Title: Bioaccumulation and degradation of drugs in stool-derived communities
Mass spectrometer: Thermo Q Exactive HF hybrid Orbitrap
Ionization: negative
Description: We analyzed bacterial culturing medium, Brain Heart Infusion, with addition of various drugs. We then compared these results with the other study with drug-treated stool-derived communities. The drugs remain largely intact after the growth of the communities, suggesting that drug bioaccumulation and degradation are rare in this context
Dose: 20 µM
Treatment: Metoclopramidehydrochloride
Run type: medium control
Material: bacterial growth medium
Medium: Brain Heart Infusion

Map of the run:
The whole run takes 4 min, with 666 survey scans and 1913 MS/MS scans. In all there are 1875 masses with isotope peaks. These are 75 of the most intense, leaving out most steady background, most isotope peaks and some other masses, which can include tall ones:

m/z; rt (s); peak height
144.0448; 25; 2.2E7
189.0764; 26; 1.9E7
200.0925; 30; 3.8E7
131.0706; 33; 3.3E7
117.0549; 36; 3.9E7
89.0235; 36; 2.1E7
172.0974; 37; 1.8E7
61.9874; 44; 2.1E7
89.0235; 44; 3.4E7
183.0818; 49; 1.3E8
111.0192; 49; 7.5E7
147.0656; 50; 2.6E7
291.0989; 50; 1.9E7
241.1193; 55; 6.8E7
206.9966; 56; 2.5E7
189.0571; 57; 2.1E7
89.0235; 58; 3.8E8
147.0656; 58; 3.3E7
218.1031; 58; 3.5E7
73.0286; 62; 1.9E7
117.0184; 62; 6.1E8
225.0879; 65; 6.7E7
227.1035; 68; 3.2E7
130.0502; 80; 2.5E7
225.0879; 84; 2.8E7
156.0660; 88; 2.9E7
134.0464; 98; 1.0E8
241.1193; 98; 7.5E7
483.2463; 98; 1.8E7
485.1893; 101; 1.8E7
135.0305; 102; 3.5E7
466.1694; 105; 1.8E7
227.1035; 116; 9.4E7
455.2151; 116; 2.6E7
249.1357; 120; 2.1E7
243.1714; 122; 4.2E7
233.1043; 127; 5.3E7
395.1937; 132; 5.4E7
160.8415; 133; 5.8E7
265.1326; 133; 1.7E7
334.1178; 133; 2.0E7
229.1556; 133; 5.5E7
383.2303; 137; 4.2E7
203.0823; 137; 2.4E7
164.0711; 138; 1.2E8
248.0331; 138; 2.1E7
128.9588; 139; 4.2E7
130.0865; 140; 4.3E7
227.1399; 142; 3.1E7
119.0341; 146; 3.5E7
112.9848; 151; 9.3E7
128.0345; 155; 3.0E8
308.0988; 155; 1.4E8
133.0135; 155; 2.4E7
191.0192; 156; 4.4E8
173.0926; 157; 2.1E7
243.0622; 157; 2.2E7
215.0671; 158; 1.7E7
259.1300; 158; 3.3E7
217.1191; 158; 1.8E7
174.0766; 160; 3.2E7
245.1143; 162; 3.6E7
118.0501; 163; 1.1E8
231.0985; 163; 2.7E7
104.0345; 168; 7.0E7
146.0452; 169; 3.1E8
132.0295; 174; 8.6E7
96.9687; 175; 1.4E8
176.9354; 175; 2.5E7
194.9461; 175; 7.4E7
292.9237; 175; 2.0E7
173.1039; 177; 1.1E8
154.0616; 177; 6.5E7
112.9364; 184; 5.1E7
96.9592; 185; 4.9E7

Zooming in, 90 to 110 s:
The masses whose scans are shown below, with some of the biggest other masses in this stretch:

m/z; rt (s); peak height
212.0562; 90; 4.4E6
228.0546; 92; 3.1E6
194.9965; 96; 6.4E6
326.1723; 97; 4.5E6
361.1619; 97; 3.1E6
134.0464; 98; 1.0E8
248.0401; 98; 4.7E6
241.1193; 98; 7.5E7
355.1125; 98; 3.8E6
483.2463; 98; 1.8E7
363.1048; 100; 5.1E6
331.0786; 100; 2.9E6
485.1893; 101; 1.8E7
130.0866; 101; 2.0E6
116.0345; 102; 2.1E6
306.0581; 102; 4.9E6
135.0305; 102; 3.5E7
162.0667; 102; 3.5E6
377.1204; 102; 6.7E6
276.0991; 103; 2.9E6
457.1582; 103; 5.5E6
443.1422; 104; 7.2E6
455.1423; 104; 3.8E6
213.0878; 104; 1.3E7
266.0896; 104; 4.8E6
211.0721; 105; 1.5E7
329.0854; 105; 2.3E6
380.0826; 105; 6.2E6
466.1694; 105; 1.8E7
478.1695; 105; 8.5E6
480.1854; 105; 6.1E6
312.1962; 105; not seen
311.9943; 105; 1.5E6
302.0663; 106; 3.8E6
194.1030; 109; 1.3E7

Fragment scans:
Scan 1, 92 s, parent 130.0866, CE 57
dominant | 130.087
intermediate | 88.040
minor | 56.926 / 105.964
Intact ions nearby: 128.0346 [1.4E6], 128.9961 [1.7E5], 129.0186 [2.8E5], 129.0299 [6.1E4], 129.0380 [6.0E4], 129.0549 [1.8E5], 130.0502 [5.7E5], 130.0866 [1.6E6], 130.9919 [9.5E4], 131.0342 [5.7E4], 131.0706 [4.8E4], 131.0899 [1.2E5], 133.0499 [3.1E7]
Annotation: Losses from the precursor: C3H6 to 88.040. Likely formula C6H13NO2 ([M-H]-, ion C6H12NO2-).

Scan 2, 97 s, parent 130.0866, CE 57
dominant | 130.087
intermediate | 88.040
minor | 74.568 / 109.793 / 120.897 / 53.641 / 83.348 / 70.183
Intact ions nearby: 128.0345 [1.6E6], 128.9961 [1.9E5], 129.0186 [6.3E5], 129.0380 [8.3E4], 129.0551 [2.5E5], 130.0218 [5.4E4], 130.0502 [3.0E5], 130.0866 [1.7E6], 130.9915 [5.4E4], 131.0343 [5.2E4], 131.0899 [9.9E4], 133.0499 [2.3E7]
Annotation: Losses from the precursor: C3H6 to 88.040. The ion is C6H12NO2-. This scan alone may not settle the call.

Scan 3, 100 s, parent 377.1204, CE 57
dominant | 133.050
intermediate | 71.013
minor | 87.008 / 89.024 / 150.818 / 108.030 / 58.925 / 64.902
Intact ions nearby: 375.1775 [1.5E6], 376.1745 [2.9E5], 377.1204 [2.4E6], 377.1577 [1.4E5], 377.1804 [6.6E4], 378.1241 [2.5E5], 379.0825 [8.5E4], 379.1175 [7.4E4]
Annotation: Unassigned.

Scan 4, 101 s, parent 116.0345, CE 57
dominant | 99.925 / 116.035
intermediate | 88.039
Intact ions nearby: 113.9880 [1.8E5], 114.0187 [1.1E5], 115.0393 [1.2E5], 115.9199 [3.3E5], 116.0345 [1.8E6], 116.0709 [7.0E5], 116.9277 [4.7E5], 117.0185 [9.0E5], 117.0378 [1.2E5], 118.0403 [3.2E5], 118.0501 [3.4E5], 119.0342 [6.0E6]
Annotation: Losses from the precursor: CO to 88.039. The ion is C4H6NO3-.

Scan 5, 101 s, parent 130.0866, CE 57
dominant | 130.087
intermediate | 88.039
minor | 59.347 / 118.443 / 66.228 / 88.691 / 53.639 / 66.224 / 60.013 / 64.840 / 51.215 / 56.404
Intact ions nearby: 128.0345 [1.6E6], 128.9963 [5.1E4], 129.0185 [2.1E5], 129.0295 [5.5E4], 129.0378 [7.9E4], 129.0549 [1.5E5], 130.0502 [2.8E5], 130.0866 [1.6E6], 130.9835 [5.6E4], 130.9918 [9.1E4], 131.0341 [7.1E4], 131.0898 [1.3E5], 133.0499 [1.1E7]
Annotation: Losses from the precursor: C3H6 to 88.039. The ion is C6H12NO2-. This scan alone may not settle the call.

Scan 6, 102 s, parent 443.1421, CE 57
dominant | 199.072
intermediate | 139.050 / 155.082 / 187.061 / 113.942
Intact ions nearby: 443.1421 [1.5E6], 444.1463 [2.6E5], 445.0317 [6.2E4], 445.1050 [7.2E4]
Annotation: Tentative formulas, best first: C17H23N4O10- 0.32.

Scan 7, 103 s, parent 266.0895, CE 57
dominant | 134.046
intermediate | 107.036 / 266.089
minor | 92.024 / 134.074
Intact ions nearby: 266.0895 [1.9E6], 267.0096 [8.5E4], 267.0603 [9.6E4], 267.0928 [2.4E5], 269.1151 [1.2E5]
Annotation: Losses from the precursor: C5H8O4 to 134.046. Assigned product ions: 134.046 C5H4N5-, 92.024 C4H2N3-. [M-H]- of C10H13N5O4, probably Adenosine, Nc1ncnc2c1ncn2C1OC(CO)C(O)C1O.
Candidates for C10H13N5O4 [M-H]-, with the chance of each: Adenosine, Nc1ncnc2c1ncn2C1OC(CO)C(O)C1O, p=0.78; other, p=0.22

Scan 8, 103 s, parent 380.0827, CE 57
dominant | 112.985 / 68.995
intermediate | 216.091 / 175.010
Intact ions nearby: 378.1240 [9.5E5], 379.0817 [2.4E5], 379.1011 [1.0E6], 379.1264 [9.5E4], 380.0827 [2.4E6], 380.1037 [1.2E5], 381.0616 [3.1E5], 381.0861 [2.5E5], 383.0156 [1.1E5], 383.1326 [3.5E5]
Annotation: Comes out with scan 7, and together they fit one molecule, C10H13N5O4, as [M-H]- there and [M+CF3COO]- here. [M+CF3COO]- of C10H13N5O4, probably Adenosine, Nc1ncnc2c1ncn2C1OC(CO)C(O)C1O. Another ion of the same compound would help confirm this.

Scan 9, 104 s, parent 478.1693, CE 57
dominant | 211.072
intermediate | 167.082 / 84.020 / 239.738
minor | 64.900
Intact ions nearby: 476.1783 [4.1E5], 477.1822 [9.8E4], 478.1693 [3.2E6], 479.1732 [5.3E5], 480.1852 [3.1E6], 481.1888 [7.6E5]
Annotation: Tentative formulas, best first: C18H28N3O12- 0.08.

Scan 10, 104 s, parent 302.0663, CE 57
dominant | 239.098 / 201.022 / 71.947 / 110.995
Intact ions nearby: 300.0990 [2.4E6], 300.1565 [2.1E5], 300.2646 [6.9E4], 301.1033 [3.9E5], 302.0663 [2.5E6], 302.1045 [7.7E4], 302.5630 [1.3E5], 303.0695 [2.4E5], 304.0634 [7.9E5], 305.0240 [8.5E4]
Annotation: Elutes with scan 7, and the two masses fit one molecule, C10H13N5O4, as [M-H]- there and [M+Cl]- here. The ion is then C10H13ClN5O4-.

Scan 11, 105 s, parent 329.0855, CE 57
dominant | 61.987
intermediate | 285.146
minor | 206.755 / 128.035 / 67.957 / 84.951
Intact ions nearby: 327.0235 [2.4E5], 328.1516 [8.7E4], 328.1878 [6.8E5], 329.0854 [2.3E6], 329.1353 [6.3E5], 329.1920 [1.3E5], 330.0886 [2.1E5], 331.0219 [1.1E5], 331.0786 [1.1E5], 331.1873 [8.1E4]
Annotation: Appears at about the same time as scan 7, and the two masses fit one molecule, C10H13N5O4, as [M-H]- there and [M+NO3]- here. From this scan alone: Tentative formulas, best first: C8H18N4O8P- 0.23; C13H12F3N4O3- 0.13.

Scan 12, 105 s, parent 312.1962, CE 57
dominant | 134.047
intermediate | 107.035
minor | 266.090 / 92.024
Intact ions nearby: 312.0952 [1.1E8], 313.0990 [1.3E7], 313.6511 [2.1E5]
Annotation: Tentative formulas, best first: C12H30N3O4S- 0.30.

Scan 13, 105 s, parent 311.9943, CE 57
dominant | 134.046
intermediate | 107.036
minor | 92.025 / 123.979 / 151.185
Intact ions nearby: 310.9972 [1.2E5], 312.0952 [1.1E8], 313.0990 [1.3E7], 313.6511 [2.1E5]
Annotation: Tentative formulas, best first: C10H8N3O5P2- 0.15. The spectrum may be mixed.

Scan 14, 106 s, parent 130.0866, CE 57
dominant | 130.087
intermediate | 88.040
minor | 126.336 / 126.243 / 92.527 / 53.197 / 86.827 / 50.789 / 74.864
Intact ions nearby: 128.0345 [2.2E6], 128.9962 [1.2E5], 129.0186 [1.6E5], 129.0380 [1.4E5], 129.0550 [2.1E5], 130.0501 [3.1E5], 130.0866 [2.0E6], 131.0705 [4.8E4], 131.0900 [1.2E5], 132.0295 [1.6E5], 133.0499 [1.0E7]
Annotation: Losses from the precursor: C3H6 to 88.040. Best ion formula, uncertain: C6H12NO2-. This scan alone may not settle the call.

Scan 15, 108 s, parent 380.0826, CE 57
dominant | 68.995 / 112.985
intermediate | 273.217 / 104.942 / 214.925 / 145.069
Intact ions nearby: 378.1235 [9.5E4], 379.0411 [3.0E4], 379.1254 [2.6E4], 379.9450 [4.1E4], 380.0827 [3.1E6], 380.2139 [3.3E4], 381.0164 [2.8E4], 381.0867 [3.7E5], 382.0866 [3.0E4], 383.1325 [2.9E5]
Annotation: Comes out with scan 7, and together they fit one molecule, C10H13N5O4, as [M-H]- there and [M+CF3COO]- here. [M+CF3COO]- of C10H13N5O4, probably Adenosine, Nc1ncnc2c1ncn2C1OC(CO)C(O)C1O. Another ion of the same compound would help confirm this.

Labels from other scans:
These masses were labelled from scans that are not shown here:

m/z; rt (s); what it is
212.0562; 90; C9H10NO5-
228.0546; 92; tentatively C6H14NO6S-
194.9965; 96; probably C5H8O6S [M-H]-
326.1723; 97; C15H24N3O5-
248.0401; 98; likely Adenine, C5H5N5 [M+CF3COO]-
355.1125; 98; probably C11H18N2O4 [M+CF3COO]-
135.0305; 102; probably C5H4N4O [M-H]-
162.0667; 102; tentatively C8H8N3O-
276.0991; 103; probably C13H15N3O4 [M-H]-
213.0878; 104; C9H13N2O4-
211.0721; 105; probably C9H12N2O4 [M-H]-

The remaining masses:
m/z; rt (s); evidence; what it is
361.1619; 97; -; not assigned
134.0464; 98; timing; probably [M-H]- of the molecule that gives 248.0401 (likely Adenine)
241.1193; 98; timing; probably [M-H]- of the molecule that gives 355.1125 (C11H18N2O4)
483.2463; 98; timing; probably [2M-H]- of the molecule that gives 355.1125 (C11H18N2O4)
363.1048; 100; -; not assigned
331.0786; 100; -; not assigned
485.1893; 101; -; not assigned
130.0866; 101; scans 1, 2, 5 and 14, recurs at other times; probably C6H13NO2 [M-H]- (perhaps background, or a peak's tail)
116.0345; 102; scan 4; probably C4H6NO3-
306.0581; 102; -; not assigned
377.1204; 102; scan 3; not assigned
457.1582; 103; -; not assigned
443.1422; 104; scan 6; not assigned
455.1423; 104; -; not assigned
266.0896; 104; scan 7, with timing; probably [M-H]- of the molecule that gives 380.0826 (likely Adenosine)
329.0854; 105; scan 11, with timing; probably [M+NO3]- of the molecule that gives 380.0826 (likely Adenosine)
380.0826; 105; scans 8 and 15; likely Adenosine, C10H13N5O4 [M+CF3COO]-
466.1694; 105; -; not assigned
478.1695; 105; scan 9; not assigned
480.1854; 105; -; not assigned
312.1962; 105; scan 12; not assigned
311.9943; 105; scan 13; not assigned
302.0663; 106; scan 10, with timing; probably [M+Cl]- of the molecule that gives 380.0826 (likely Adenosine)
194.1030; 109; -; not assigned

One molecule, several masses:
- At 98 s, 2 masses probably come from one molecule, likely Adenine (C5H5N5): 248.0401 [M+CF3COO]- and 134.0464 [M-H]-.
- At 98 s, 3 masses probably come from one molecule, C11H18N2O4: 355.1125 [M+CF3COO]-, 241.1193 [M-H]- and 483.2463 [2M-H]-.
- At 105 s, 4 masses probably come from one molecule, likely Adenosine (C10H13N5O4): 380.0826 [M+CF3COO]-, 266.0896 [M-H]-, 302.0663 [M+Cl]- and 329.0854 [M+NO3]-.